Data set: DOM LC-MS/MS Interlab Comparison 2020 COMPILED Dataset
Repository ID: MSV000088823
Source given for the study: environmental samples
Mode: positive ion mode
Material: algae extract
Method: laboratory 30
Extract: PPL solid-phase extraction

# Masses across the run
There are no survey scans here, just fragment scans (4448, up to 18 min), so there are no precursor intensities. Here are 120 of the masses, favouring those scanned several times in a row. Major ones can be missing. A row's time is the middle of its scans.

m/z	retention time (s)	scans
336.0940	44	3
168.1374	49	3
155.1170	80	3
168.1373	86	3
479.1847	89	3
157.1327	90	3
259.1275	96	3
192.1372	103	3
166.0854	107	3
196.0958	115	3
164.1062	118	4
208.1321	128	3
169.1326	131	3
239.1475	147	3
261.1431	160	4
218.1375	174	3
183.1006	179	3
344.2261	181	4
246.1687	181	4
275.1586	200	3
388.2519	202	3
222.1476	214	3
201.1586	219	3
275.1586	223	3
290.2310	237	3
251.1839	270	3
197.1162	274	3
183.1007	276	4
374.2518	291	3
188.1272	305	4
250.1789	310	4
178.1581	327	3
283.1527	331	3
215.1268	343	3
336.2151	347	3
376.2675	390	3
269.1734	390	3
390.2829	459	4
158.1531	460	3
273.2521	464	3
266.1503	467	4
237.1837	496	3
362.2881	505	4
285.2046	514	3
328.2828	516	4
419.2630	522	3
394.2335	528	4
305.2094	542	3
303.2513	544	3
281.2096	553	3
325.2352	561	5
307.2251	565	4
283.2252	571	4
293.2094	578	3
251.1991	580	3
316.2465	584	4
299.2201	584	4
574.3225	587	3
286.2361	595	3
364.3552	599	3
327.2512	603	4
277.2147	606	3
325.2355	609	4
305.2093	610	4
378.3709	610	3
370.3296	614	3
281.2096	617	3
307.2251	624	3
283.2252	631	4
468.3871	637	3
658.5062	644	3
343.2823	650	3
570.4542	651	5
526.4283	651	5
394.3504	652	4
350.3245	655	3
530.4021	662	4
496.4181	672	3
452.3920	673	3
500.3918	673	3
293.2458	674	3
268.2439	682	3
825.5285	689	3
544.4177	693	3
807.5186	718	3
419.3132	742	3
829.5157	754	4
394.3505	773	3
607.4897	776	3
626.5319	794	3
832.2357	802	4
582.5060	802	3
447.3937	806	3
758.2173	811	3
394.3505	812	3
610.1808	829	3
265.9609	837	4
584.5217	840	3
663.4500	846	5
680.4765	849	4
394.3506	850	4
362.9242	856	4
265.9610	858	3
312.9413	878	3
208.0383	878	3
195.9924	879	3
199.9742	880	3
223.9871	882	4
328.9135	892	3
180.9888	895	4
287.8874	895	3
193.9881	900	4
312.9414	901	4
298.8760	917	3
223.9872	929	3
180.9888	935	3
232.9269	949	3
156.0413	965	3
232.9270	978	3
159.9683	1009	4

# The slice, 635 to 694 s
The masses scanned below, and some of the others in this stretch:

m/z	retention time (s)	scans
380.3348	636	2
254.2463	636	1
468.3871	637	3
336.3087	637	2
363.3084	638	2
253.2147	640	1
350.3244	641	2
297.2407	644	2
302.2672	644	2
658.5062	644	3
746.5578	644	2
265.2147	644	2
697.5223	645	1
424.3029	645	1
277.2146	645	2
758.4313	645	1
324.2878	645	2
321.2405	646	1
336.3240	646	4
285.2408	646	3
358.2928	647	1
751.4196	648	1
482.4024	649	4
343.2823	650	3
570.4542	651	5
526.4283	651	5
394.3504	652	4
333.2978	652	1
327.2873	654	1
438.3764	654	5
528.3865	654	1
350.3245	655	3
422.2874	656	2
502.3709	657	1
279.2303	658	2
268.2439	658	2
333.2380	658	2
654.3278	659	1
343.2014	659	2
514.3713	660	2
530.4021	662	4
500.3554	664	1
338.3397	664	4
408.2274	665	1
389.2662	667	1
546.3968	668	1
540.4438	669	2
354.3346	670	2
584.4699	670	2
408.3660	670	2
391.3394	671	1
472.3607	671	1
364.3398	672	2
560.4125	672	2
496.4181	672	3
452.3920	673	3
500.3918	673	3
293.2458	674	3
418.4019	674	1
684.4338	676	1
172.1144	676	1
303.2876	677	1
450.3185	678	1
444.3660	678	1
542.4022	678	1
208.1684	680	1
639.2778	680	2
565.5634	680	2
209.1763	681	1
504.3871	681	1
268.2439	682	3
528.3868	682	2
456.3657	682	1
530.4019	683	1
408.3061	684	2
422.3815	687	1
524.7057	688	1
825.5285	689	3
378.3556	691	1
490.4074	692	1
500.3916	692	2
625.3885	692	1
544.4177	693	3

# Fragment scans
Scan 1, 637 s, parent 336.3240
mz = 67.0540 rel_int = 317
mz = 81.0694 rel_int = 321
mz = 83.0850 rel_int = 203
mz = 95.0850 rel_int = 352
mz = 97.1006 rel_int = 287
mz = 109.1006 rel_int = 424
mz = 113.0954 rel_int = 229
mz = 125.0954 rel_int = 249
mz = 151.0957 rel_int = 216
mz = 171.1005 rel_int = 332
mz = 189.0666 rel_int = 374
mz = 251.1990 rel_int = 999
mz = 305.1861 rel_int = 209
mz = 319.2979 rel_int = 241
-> Ion formula probably C22H42NO+. This scan alone may not settle the call. Estimated probability 0.82.
Annotated peaks: 319.2979 C22H39O+; 125.0954 C8H13O+; 113.0954 C7H13O+; 109.1006 C8H13+; 97.1006 C7H13+; 95.0850 C7H11+; 83.0850 C6H11+; 81.0694 C6H9+; 67.0540 C5H7+

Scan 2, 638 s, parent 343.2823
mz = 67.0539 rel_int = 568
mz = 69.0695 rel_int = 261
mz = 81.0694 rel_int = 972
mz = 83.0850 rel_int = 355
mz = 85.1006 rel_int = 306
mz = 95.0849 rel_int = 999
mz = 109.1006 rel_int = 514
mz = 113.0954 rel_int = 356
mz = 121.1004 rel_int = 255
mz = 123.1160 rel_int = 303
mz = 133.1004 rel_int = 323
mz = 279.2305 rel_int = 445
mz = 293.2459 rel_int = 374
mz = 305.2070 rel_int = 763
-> Likely formula C20H38O4 ([M+H]+, ion C20H39O4+). Estimated probability 0.75. Class: Fatty Acyls.
Annotated peaks: 293.2459 C19H33O2+; 279.2305 C18H31O2+; 133.1004 C10H13+; 123.1160 C9H15+; 121.1004 C9H13+; 113.0954 C7H13O+; 109.1006 C8H13+; 95.0849 C7H11+; 85.1006 C6H13+; 83.0850 C6H11+; 81.0694 C6H9+; 69.0695 C5H9+; 67.0539 C5H7+

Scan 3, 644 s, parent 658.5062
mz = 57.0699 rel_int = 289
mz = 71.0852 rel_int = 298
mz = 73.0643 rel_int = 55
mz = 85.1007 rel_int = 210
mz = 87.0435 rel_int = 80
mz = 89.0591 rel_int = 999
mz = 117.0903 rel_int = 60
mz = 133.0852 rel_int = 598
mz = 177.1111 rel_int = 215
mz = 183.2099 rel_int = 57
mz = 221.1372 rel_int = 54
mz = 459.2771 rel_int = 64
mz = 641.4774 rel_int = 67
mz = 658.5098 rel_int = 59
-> Tentatively C13-Alcohol-10-ethoxylate, CCCCCCCCCCCCCOCCOCCOCCOCCOCCOCCOCCOCCOCCOCCO or a related isomer (C33H68O11, [M+NH4]+). Estimated probability 0.53. Class: Organooxygen compounds.
Candidates for C33H68O11 [M+NH4]+, with the chance of each: C13-Alcohol-10-ethoxylate, CCCCCCCCCCCCCOCCOCCOCCOCCOCCOCCOCCOCCOCCOCCO: 0.38; CC(C)CCCCCCCCCCOCCOCCOCCOCCOCCOCCOCCOCCOCCOCCO: 0.04; not listed: 0.58
Annotated peaks: 658.5098 C33H72NO11+ (precursor); 459.2771 C20H43O11+; 221.1372 C10H21O5+; 183.2099 C13H27+; 177.1111 C8H17O4+; 133.0852 C6H13O3+; 117.0903 C6H13O2+; 89.0591 C4H9O2+; 87.0435 C4H7O2+; 85.1007 C6H13+; 73.0643 C4H9O+; 71.0852 C5H11+; 57.0699 C4H9+

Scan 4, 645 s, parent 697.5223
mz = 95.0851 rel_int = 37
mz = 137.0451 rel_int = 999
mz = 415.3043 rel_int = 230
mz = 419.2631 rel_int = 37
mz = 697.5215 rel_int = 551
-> Small ions: 137.0451 C5H5N4O+. Ranked ion formulas (unconfirmed): C41H69N4O5+, score 0.11. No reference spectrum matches.

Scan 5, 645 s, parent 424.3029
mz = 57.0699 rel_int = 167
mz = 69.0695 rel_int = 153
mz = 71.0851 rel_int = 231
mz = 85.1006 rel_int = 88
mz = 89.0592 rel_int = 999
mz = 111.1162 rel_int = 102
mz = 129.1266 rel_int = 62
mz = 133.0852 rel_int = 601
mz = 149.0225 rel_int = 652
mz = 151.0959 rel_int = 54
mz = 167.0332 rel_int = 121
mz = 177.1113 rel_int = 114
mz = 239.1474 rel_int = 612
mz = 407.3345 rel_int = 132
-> Ion formula probably C24H42NO5+. Another ion of the same compound would help confirm this. Estimated probability 0.83.
Annotated peaks: 167.0332 C8H7O4+; 151.0959 C6H15O4+; 149.0225 C8H5O3+; 129.1266 C8H17O+; 111.1162 C8H15+; 85.1006 C6H13+; 71.0851 C5H11+; 69.0695 C5H9+; 57.0699 C4H9+

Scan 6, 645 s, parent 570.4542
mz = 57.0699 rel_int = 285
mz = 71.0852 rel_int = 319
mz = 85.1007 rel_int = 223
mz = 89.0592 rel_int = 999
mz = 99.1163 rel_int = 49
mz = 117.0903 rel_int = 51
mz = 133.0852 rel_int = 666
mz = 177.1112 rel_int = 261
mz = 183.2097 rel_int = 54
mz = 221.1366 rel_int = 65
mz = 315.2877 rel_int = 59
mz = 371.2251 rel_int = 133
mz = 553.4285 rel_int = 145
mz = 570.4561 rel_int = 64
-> Tentatively CCCCCCCCCCCCCOCCOCCOCCOCCOCCOCCOCCOCCO or a related isomer (C29H60O9, [M+NH4]+). Estimated probability 0.52. Class: Organooxygen compounds.
Candidates for C29H60O9 [M+NH4]+, with the chance of each: CCCCCCCCCCCCCOCCOCCOCCOCCOCCOCCOCCOCCO: 0.41; CC(C)CCCCCCCCCCOCCOCCOCCOCCOCCOCCOCCOCCO: 0.10; not listed: 0.49
Annotated peaks: 570.4561 C29H64NO9+ (precursor); 553.4285 C29H61O9+; 371.2251 C16H35O9+; 221.1366 C10H21O5+; 183.2097 C13H27+; 177.1112 C8H17O4+; 133.0852 C6H13O3+; 117.0903 C6H13O2+; 99.1163 C7H15+; 89.0592 C4H9O2+; 85.1007 C6H13+; 71.0852 C5H11+; 57.0699 C4H9+

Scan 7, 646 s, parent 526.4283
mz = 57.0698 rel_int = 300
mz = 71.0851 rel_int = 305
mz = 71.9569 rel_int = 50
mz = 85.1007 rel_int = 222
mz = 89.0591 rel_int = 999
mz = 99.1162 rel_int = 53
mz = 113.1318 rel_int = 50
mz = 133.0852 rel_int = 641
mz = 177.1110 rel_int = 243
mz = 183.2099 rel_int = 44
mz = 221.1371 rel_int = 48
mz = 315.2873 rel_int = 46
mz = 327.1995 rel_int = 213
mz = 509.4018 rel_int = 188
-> Tentatively CCCCCCCCCCCCCOCCOCCOCCOCCOCCOCCOCCO or a related isomer (C27H56O8, [M+NH4]+). Estimated probability 0.69. Class: Organooxygen compounds.
Annotated peaks: 509.4018 C27H57O8+; 327.1995 C14H31O8+; 183.2099 C13H27+; 113.1318 C8H17+; 99.1162 C7H15+; 85.1007 C6H13+; 71.0851 C5H11+; 57.0698 C4H9+

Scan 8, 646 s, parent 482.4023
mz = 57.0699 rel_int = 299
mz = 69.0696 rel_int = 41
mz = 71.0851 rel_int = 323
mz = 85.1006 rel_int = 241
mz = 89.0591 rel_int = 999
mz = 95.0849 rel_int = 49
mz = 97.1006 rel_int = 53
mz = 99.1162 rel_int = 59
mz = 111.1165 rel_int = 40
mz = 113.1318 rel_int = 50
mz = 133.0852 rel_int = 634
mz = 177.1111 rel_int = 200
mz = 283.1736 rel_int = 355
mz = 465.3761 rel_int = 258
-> Likely formula C25H52O7 ([M+NH4]+, ion C25H56NO7+). Estimated probability 0.85. Class: Organooxygen compounds.
Candidates for C25H52O7 [M+NH4]+, with the chance of each: CCCCCCCCCCCCCOCCOCCOCCOCCOCCOCCO: 0.28; CCCCCCCCCCCC(C)OCCOCCOCCOCCOCCOCCO (in silico): 0.06; not listed: 0.66
Annotated peaks: 465.3761 C25H53O7+; 283.1736 C12H27O7+; 113.1318 C8H17+; 111.1165 C8H15+; 99.1162 C7H15+; 97.1006 C7H13+; 95.0849 C7H11+; 85.1006 C6H13+; 71.0851 C5H11+; 69.0696 C5H9+; 57.0699 C4H9+

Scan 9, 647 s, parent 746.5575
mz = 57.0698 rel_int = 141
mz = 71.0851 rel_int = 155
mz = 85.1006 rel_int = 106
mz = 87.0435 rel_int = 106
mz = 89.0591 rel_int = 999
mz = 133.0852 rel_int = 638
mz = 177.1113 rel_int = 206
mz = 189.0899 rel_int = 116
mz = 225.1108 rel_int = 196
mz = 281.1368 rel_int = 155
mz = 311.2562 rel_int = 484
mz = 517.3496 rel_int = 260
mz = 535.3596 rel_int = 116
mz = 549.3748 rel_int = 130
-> Tentatively CCCCCCCCCCCCCOCCOCCOCCOCCOCCOCCOCCOCCOCCOCCOCCOCCO or a related isomer (C37H76O13, [M+NH4]+). Estimated probability 0.50.
Candidates for C37H76O13 [M+NH4]+, with the chance of each: CCCCCCCCCCCCCOCCOCCOCCOCCOCCOCCOCCOCCOCCOCCOCCOCCO: 0.28; not listed: 0.72
Annotated peaks: 311.2562 C19H35O3+; 281.1368 C15H21O5+; 225.1108 C12H17O4+; 189.0899 C12H13O2+; 177.1113 C8H17O4+; 133.0852 C6H13O3+; 89.0591 C4H9O2+; 87.0435 C4H7O2+; 85.1006 C6H13+; 71.0851 C5H11+; 57.0698 C4H9+

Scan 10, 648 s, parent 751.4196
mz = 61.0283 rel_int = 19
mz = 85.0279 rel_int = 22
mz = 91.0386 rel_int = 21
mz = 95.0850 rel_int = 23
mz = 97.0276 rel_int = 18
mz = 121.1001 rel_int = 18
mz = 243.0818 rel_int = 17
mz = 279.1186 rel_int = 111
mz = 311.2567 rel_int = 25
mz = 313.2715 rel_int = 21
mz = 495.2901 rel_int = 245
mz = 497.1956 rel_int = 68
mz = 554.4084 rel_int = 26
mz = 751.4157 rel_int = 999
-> Small ions: 121.1001 C9H13+, 97.0276 C5H5O2+, 95.0850 C7H11+, 91.0386 C3H7O3+, 85.0279 C4H5O2+, 61.0283 C2H5O2+. Ranked ion formulas (unconfirmed): C38H64NaO13+, score 0.14. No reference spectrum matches.

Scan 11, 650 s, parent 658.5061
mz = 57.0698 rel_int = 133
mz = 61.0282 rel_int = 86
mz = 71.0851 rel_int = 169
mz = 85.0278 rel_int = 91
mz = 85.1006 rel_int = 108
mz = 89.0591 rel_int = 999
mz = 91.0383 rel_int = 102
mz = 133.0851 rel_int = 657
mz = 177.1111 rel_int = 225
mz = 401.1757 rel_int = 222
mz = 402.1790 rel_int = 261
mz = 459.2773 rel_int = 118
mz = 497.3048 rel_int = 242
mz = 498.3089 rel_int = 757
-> Tentatively C13-Alcohol-10-ethoxylate, CCCCCCCCCCCCCOCCOCCOCCOCCOCCOCCOCCOCCOCCOCCO or a related isomer (C33H68O11, [M+NH4]+). Estimated probability 0.51. Class: Organooxygen compounds.
Candidates for C33H68O11 [M+NH4]+, with the chance of each: C13-Alcohol-10-ethoxylate, CCCCCCCCCCCCCOCCOCCOCCOCCOCCOCCOCCOCCOCCOCCO: 0.14; not listed: 0.86
Annotated peaks: 459.2773 C20H43O11+; 177.1111 C8H17O4+; 133.0851 C6H13O3+; 91.0383 C3H7O3+; 89.0591 C4H9O2+; 85.1006 C6H13+; 85.0278 C4H5O2+; 71.0851 C5H11+; 61.0282 C2H5O2+; 57.0698 C4H9+

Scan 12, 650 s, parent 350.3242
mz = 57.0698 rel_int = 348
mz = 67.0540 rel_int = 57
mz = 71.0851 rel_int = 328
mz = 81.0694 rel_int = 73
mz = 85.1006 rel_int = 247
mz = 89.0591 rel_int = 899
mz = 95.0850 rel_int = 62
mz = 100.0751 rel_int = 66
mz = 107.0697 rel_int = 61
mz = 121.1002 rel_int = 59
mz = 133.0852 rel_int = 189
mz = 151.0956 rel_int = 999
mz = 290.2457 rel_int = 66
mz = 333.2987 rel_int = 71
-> Tentatively 2-[2-(2-tridecoxyethoxy)ethoxy]ethanol, CCCCCCCCCCCCCOCCOCCOCCO or a related isomer (C19H40O4, [M+NH4]+). Estimated probability 0.56. Class: Organooxygen compounds.
Annotated peaks: 333.2987 C19H41O4+; 151.0956 C6H15O4+; 121.1002 C9H13+; 107.0697 C4H11O3+; 95.0850 C7H11+; 85.1006 C6H13+; 81.0694 C6H9+; 71.0851 C5H11+; 67.0540 C5H7+; 57.0698 C4H9+

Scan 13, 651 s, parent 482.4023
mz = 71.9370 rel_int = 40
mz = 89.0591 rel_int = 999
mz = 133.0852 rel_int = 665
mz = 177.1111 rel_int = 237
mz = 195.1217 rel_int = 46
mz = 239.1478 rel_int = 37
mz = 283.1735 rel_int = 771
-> Likely formula C25H52O7 ([M+NH4]+, ion C25H56NO7+). Estimated probability 0.89. Class: Organooxygen compounds.
Candidates for C25H52O7 [M+NH4]+, with the chance of each: CCCCCCCCCCCCCOCCOCCOCCOCCOCCOCCO: 0.27; CCCCCCCCCCCC(C)OCCOCCOCCOCCOCCOCCO (in silico): 0.08; not listed: 0.65
Annotated peaks: 283.1735 C12H27O7+; 195.1217 C8H19O5+

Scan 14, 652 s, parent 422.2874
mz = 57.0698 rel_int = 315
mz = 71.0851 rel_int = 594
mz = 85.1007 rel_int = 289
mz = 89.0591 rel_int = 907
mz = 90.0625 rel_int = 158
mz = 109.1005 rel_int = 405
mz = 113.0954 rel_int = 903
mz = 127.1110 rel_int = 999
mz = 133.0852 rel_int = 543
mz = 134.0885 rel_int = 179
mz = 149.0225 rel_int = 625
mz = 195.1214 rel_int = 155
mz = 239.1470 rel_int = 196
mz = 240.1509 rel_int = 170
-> Ion formula probably C24H40NO5+. Estimated probability 0.81.
Annotated peaks: 195.1214 C8H19O5+; 149.0225 C8H5O3+; 127.1110 C8H15O+; 113.0954 C7H13O+; 109.1005 C8H13+; 85.1007 C6H13+; 71.0851 C5H11+; 57.0698 C4H9+

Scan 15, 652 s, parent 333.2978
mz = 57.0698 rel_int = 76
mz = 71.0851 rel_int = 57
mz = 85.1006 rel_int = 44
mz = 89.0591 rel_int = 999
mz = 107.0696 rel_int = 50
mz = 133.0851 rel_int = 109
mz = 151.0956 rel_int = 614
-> Appears at about the same time as scan 12, and together they fit one molecule, C19H40O4, as [M+NH4]+ there and [M+H]+ here. Tentatively 2-[2-(2-tridecoxyethoxy)ethoxy]ethanol, CCCCCCCCCCCCCOCCOCCOCCO or a related isomer (C19H40O4, [M+H]+). Estimated probability 0.63. Class: Organooxygen compounds.
Annotated peaks: 151.0956 C6H15O4+; 107.0696 C4H11O3+; 85.1006 C6H13+; 71.0851 C5H11+; 57.0698 C4H9+

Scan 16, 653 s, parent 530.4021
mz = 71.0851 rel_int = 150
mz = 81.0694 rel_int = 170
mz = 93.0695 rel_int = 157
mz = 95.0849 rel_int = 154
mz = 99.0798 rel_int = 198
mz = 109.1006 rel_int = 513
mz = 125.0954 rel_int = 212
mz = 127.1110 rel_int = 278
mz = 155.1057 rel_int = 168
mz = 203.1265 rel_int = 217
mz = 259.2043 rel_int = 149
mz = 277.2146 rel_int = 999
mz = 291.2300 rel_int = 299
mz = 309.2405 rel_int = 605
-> Likely formula C29H52O7 ([M+NH4]+, ion C29H56NO7+). Estimated probability 0.88.
Annotated peaks: 309.2405 C19H33O3+; 291.2300 C19H31O2+; 277.2146 C18H29O2+; 259.2043 C18H27O+; 203.1265 C10H19O4+; 155.1057 C9H15O2+; 127.1110 C8H15O+; 125.0954 C8H13O+; 109.1006 C8H13+; 99.0798 C6H11O+; 95.0849 C7H11+; 93.0695 C7H9+; 81.0694 C6H9+; 71.0851 C5H11+

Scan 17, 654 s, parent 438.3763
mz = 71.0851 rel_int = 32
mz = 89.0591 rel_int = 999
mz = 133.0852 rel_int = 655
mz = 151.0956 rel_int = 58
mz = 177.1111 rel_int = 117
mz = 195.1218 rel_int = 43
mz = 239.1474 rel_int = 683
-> Likely formula C23H48O6 ([M+NH4]+, ion C23H52NO6+). Estimated probability 0.90. Class: Organooxygen compounds.
Candidates for C23H48O6 [M+NH4]+, with the chance of each: 2-[2-[2-[2-(2-tridecoxyethoxy)ethoxy]ethoxy]ethoxy]ethanol, CCCCCCCCCCCCCOCCOCCOCCOCCOCCO: 0.20; CCCCCCCCCCCC(C)OCCOCCOCCOCCOCCO (in silico): 0.11; not listed: 0.69
Annotated peaks: 239.1474 C10H23O6+; 195.1218 C8H19O5+; 151.0956 C6H15O4+

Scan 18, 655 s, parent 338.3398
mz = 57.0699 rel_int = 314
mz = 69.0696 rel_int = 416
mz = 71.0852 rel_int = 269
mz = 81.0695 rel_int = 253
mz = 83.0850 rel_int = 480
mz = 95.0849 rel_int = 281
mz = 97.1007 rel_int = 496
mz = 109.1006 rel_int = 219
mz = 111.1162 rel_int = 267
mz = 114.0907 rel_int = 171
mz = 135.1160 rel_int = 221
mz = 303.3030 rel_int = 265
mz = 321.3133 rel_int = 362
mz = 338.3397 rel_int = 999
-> Likely formula C22H43NO ([M+H]+, ion C22H44NO+). Estimated probability 0.95. Class: Fatty Acyls.
Annotated peaks: 338.3397 C22H44NO+ (precursor); 321.3133 C22H41O+; 303.3030 C22H39+; 135.1160 C10H15+; 114.0907 C6H12NO+; 111.1162 C8H15+; 109.1006 C8H13+; 97.1007 C7H13+; 95.0849 C7H11+; 83.0850 C6H11+; 81.0695 C6H9+; 71.0852 C5H11+; 69.0696 C5H9+; 57.0699 C4H9+

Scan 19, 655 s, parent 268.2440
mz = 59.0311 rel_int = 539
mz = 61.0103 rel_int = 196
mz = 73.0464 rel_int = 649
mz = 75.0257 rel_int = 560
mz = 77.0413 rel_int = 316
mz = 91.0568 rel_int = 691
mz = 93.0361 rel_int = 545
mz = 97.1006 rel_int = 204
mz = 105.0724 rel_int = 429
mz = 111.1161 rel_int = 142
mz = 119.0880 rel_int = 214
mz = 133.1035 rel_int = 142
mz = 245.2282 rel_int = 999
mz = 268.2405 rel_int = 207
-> No confident formula. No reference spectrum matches.

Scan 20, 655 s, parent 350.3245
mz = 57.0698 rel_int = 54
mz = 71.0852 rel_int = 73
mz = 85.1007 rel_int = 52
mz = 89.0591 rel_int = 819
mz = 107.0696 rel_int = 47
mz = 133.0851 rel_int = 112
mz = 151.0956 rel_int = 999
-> Tentatively 2-[2-(2-tridecoxyethoxy)ethoxy]ethanol, CCCCCCCCCCCCCOCCOCCOCCO or a related isomer (C19H40O4, [M+NH4]+). Estimated probability 0.58. Class: Organooxygen compounds.
Annotated peaks: 151.0956 C6H15O4+; 107.0696 C4H11O3+; 85.1007 C6H13+; 71.0852 C5H11+; 57.0698 C4H9+

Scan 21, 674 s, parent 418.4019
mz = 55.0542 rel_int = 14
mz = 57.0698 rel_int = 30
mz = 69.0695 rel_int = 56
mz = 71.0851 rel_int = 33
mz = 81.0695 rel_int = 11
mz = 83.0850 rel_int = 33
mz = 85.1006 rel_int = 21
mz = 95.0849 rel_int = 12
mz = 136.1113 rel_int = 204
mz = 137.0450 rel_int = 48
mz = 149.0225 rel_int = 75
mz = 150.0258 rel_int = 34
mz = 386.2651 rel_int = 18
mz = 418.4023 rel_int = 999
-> Ion formula probably C28H52NO+. Estimated probability 0.67.
Annotated peaks: 418.4023 C28H52NO+ (precursor); 136.1113 C9H14N+; 95.0849 C7H11+; 85.1006 C6H13+; 83.0850 C6H11+; 81.0695 C6H9+; 71.0851 C5H11+; 69.0695 C5H9+; 57.0698 C4H9+; 55.0542 C4H7+

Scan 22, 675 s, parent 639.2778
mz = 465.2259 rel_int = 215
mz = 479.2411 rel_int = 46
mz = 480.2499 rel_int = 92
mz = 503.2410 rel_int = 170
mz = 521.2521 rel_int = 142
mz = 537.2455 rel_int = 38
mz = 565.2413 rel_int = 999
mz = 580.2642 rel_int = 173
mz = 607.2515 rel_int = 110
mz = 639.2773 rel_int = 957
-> Ion formula probably C36H39N4O7+. Estimated probability 0.61.
Annotated peaks: 639.2773 C36H39N4O7+ (precursor); 607.2515 C35H35N4O6+; 580.2642 C34H36N4O5+•; 565.2413 C33H33N4O5+; 521.2521 C32H33N4O3+; 480.2499 C32H34NO3+; 465.2259 C29H29N4O2+

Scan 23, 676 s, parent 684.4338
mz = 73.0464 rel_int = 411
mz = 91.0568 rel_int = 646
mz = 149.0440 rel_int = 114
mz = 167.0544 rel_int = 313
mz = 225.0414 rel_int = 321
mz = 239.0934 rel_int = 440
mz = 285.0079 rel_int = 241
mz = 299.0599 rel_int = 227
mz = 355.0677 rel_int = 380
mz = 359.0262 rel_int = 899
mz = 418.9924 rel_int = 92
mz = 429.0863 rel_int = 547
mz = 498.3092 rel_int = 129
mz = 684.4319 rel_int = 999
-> Likely siloxane background ion. Estimated probability 0.95.

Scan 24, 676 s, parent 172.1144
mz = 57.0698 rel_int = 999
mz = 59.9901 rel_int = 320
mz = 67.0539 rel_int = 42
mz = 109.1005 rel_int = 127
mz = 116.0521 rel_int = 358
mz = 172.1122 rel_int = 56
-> Likely formula C9H17NS ([M+H]+, ion C9H18NS+). Estimated probability 0.97.
Candidates for C9H17NS [M+H]+, with the chance of each: 1-isothiocyanato-2,4,4-trimethylpentane, CC(CN=C=S)CC(C)(C)C: 0.12; 1-isothiocyanatooctane, CCCCCCCCN=C=S: 0.11; CC(C)CCCCCN=C=S (in silico): 0.09; 1-isothiocyanato-2-methylheptane, CCCCCC(C)CN=C=S: 0.03; not listed: 0.65
Annotated peaks: 116.0521 C5H10NS+; 109.1005 C8H13+; 67.0539 C5H7+; 59.9901 CH2NS+; 57.0698 C4H9+

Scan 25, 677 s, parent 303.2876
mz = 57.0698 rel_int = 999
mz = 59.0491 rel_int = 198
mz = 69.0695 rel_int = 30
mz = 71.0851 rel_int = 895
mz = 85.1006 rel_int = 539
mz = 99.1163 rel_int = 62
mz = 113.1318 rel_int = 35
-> Likely formula C18H38O3 ([M+H]+, ion C18H39O3+). Estimated probability 0.93. Class: Organooxygen compounds.
Candidates for C18H38O3 [M+H]+, with the chance of each: 1-(1-dodecoxypropan-2-yloxy)propan-2-ol, CCCCCCCCCCCCOCC(C)OCC(C)O: 0.32; 2-(2-dodecoxypropoxy)propan-1-ol, CCCCCCCCCCCCOC(C)COC(C)CO: 0.08; 2-(2-tetradecoxyethoxy)ethanol, CCCCCCCCCCCCCCOCCOCCO: 0.03; not listed: 0.57
Annotated peaks: 99.1163 C7H15+; 85.1006 C6H13+; 71.0851 C5H11+; 59.0491 C3H7O+; 57.0698 C4H9+

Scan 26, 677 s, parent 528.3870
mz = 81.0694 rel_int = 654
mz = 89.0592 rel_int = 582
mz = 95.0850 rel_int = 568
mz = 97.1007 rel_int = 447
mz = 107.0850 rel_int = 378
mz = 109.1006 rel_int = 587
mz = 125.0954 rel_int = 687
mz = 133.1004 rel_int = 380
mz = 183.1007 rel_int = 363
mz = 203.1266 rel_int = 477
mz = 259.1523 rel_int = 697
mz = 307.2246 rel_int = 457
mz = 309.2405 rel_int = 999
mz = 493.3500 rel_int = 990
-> Likely formula C29H50O7 ([M+NH4]+, ion C29H54NO7+). Estimated probability 0.98.
Candidates for C29H50O7 [M+NH4]+, with the chance of each: CCCC=CCC=CCCCCCCCC(=O)OC(CO)COC(=O)CCCCCCCC(=O)OC (in silico): 0.10; CCCC=CCC=CCCCCCCCC(=O)OCC(CO)OC(=O)CCCCCCCC(=O)OC (in silico): 0.03; not listed: 0.87
Annotated peaks: 493.3500 C29H49O6+; 309.2405 C19H33O3+; 307.2246 C19H31O3+; 259.1523 C13H23O5+; 203.1266 C10H19O4+; 183.1007 C10H15O3+; 133.1004 C10H13+; 125.0954 C8H13O+; 109.1006 C8H13+; 107.0850 C8H11+; 97.1007 C7H13+; 95.0850 C7H11+; 81.0694 C6H9+

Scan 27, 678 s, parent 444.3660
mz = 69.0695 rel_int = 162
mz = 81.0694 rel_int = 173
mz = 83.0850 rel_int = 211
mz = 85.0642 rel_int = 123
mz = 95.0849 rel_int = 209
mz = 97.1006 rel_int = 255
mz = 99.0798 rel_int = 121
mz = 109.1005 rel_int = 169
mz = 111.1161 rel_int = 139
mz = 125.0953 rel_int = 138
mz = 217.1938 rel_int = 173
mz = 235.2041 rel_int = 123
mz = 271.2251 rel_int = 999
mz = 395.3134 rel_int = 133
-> Likely formula C25H46O5 ([M+NH4]+, ion C25H50NO5+). Estimated probability 0.96.
Annotated peaks: 395.3134 C24H43O4+; 271.2251 C16H31O3+; 235.2041 C16H27O+; 217.1938 C16H25+; 125.0953 C8H13O+; 111.1161 C8H15+; 109.1005 C8H13+; 99.0798 C6H11O+; 97.1006 C7H13+; 95.0849 C7H11+; 85.0642 C5H9O+; 83.0850 C6H11+; 81.0694 C6H9+; 69.0695 C5H9+

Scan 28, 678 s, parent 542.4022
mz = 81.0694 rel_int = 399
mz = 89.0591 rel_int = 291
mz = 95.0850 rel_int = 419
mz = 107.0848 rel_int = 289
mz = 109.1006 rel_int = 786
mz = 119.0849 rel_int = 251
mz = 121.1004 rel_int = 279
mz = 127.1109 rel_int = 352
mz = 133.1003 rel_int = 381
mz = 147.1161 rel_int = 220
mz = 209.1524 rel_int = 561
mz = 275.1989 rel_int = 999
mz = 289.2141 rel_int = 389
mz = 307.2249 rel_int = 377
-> Likely formula C30H52O7 ([M+NH4]+, ion C30H56NO7+). Estimated probability 0.95.
Annotated peaks: 307.2249 C19H31O3+; 289.2141 C19H29O2+; 275.1989 C18H27O2+; 209.1524 C13H21O2+; 147.1161 C11H15+; 133.1003 C10H13+; 127.1109 C8H15O+; 121.1004 C9H13+; 119.0849 C9H11+; 109.1006 C8H13+; 107.0848 C8H11+; 95.0850 C7H11+; 81.0694 C6H9+

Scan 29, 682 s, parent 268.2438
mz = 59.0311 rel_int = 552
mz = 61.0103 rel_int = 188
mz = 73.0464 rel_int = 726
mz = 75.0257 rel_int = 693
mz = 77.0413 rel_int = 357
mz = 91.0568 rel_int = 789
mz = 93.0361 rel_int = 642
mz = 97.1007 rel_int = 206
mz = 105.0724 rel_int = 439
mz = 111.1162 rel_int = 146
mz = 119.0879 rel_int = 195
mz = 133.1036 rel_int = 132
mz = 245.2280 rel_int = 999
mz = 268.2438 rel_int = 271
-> No confident formula. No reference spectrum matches.

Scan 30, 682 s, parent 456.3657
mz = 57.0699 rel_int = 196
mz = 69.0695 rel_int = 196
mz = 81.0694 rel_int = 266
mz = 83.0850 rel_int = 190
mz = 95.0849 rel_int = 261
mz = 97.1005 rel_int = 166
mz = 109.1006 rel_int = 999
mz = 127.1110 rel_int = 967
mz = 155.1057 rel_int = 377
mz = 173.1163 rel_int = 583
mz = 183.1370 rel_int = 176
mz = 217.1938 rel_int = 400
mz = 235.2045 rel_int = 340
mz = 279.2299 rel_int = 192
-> The ion is C26H50NO5+. Estimated probability 0.99. Class: Fatty Acyls.
Annotated peaks: 279.2299 C18H31O2+; 235.2045 C16H27O+; 217.1938 C16H25+; 183.1370 C11H19O2+; 173.1163 C9H17O3+; 155.1057 C9H15O2+; 127.1110 C8H15O+; 109.1006 C8H13+; 97.1005 C7H13+; 95.0849 C7H11+; 83.0850 C6H11+; 81.0694 C6H9+; 69.0695 C5H9+; 57.0699 C4H9+

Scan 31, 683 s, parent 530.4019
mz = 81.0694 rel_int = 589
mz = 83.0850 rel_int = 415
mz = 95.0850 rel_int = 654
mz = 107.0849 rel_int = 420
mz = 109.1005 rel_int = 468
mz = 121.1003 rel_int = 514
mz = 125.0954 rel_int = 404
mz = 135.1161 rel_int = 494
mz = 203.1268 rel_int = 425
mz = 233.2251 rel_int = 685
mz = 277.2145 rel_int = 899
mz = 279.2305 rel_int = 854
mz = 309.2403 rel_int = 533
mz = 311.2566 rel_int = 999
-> Likely formula C29H52O7 ([M+NH4]+, ion C29H56NO7+). Estimated probability 0.84.
Annotated peaks: 311.2566 C19H35O3+; 309.2403 C19H33O3+; 279.2305 C18H31O2+; 277.2145 C18H29O2+; 233.2251 C17H29+; 203.1268 C10H19O4+; 135.1161 C10H15+; 125.0954 C8H13O+; 121.1003 C9H13+; 109.1005 C8H13+; 107.0849 C8H11+; 95.0850 C7H11+; 83.0850 C6H11+; 81.0694 C6H9+

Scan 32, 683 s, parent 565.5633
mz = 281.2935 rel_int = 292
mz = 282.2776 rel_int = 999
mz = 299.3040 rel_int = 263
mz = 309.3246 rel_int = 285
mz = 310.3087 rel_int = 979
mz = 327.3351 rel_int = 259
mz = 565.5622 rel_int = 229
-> [M+H]+ of C36H72N2O2; probably N-[2-(hexadecanoylamino)ethyl]octadecanamide, CCCCCCCCCCCCCCCCCC(=O)NCCNC(=O)CCCCCCCCCCCCCCC or a near isomer. Estimated probability 0.73. Class: Fatty Acyls.
Annotated peaks: 565.5622 C36H73N2O2+ (precursor); 327.3351 C20H43N2O+; 310.3087 C20H40NO+; 309.3246 C20H41N2+; 299.3040 C18H39N2O+; 282.2776 C18H36NO+; 281.2935 C18H37N2+

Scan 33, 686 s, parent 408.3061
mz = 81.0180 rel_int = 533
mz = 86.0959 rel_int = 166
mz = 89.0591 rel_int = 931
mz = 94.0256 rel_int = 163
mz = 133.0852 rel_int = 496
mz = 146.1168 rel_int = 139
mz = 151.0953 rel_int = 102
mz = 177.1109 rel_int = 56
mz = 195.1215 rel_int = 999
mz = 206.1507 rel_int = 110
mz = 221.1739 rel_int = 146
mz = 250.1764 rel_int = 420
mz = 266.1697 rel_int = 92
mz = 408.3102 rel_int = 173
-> Ion formula probably C22H43NNaO4+. Estimated probability 0.67.
Annotated peaks: 408.3102 C22H43NNaO4+ (precursor); 250.1764 C13H25NNaO2+; 221.1739 C11H25O4+; 206.1507 C11H21NNaO+; 151.0953 C6H15O4+; 146.1168 C7H16NO2+; 94.0256 C3H5NNaO+; 86.0959 C5H12N+

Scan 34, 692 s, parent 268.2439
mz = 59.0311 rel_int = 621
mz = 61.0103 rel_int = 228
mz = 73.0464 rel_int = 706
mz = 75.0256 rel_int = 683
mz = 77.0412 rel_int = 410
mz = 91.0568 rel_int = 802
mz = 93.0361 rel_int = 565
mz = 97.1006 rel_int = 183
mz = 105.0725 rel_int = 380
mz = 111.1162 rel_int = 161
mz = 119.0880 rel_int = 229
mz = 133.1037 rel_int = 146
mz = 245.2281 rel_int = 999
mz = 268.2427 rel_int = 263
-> No confident formula. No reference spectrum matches.

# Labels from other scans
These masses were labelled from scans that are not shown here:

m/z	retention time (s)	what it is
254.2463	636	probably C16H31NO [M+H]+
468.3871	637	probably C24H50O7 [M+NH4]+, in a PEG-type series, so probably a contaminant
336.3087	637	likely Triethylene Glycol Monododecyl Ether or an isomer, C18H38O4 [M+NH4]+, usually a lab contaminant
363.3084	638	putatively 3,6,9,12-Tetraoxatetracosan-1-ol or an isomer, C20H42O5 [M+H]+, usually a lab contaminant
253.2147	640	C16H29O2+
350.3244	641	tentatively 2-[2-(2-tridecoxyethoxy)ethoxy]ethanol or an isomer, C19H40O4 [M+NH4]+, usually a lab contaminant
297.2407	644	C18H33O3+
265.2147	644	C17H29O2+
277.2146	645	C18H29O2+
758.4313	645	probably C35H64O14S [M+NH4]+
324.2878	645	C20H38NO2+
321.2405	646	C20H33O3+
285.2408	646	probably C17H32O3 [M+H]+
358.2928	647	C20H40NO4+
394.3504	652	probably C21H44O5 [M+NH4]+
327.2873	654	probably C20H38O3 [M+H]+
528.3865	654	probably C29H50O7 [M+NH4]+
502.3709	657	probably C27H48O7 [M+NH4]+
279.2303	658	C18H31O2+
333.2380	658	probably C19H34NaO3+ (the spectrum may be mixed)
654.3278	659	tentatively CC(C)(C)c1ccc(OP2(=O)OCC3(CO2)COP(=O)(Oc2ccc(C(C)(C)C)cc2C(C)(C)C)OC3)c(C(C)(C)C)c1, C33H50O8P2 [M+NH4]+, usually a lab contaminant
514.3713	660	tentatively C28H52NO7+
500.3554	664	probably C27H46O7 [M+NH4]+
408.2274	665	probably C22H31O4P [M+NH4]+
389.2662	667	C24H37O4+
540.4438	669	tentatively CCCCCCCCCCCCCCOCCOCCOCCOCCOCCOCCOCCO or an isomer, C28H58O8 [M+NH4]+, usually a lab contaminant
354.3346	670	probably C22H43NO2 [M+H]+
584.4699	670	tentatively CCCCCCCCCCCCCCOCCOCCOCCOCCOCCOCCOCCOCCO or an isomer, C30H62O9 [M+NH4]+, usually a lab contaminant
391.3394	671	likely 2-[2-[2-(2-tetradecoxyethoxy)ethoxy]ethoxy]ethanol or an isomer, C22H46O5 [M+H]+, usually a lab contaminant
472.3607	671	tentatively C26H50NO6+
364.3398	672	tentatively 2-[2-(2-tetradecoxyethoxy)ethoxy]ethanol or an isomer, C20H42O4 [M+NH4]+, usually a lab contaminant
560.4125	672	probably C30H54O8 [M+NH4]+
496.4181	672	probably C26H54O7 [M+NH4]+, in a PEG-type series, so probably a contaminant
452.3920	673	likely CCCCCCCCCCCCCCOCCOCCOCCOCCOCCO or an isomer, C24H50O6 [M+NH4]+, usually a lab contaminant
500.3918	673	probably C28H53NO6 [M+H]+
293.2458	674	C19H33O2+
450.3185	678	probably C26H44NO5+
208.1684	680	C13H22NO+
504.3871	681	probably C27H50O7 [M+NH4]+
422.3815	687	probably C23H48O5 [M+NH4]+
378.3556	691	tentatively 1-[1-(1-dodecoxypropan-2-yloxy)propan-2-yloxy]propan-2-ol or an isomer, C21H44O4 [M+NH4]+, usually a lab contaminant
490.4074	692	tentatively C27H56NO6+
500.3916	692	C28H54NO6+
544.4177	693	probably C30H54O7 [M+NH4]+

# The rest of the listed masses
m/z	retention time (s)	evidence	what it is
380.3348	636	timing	probably [M+NH4]+ of the molecule that gives 363.3084 (putatively 3,6,9,12-Tetraoxatetracosan-1-ol or an isomer), usually a lab contaminant
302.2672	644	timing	probably [M+NH4]+ of the molecule that gives 285.2408 (C17H32O3)
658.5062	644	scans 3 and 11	tentatively C13-Alcohol-10-ethoxylate or an isomer, C33H68O11 [M+NH4]+, usually a lab contaminant
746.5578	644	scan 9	tentatively CCCCCCCCCCCCCOCCOCCOCCOCCOCCOCCOCCOCCOCCOCCOCCOCCO or an isomer, C37H76O13 [M+NH4]+, usually a lab contaminant
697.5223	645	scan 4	not assigned
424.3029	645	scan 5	tentatively C24H42NO5+
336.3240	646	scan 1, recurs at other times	tentatively C22H42NO+ (perhaps background, or a peak's tail)
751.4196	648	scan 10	not assigned
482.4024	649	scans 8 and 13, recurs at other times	probably C25H52O7 [M+NH4]+ (perhaps background, or a peak's tail)
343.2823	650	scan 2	probably C20H38O4 [M+H]+
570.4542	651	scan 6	tentatively CCCCCCCCCCCCCOCCOCCOCCOCCOCCOCCOCCOCCO or an isomer, C29H60O9 [M+NH4]+, usually a lab contaminant
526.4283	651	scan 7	tentatively CCCCCCCCCCCCCOCCOCCOCCOCCOCCOCCOCCO or an isomer, C27H56O8 [M+NH4]+, usually a lab contaminant
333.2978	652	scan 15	tentatively 2-[2-(2-tridecoxyethoxy)ethoxy]ethanol or an isomer, C19H40O4 [M+H]+, usually a lab contaminant
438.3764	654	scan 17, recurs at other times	probably C23H48O6 [M+NH4]+ (perhaps background, or a peak's tail)
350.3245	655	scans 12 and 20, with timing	probably [M+NH4]+ of the molecule that gives 333.2978 (tentatively 2-[2-(2-tridecoxyethoxy)ethoxy]ethanol or an isomer), usually a lab contaminant
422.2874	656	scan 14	tentatively C24H40NO5+
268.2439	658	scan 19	not assigned
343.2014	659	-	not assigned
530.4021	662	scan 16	probably C29H52O7 [M+NH4]+
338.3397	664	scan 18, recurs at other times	probably C22H43NO [M+H]+ (perhaps background, or a peak's tail)
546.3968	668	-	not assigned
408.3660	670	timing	probably [M+NH4]+ of the molecule that gives 391.3394 (C22H46O5), usually a lab contaminant
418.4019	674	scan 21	tentatively C28H52NO+
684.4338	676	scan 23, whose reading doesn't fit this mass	not assigned
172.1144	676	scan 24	probably C9H17NS [M+H]+
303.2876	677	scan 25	probably C18H38O3 [M+H]+
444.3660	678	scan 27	probably C25H46O5 [M+NH4]+
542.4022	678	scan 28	probably C30H52O7 [M+NH4]+
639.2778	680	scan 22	tentatively C36H39N4O7+
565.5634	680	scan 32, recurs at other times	likely N-[2-(hexadecanoylamino)ethyl]octadecanamide or an isomer, C36H72N2O2 [M+H]+, usually a lab contaminant (perhaps background, or a peak's tail)
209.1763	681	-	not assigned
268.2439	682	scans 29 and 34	not assigned
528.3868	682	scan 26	probably C29H50O7 [M+NH4]+
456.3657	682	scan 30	C26H50NO5+
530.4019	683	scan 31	probably C29H52O7 [M+NH4]+
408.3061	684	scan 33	tentatively C22H43NNaO4+
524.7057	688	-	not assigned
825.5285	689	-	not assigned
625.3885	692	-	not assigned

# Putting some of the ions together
- At 638 s, 2 masses probably come from one molecule, putatively 3,6,9,12-Tetraoxatetracosan-1-ol or an isomer (C20H42O5), usually a lab contaminant: 363.3084 [M+H]+ and 380.3348 [M+NH4]+.
- At 646 s, 2 masses probably come from one molecule, C17H32O3: 285.2408 [M+H]+ and 302.2672 [M+NH4]+.
- At 652 s, 2 masses probably come from one molecule, tentatively 2-[2-(2-tridecoxyethoxy)ethoxy]ethanol or an isomer (C19H40O4), usually a lab contaminant: 333.2978 [M+H]+ and 350.3245 [M+NH4]+.
- At 671 s, 2 masses probably come from one molecule, likely 2-[2-[2-(2-tetradecoxyethoxy)ethoxy]ethoxy]ethanol or an isomer (C22H46O5), usually a lab contaminant: 391.3394 [M+H]+ and 408.3660 [M+NH4]+.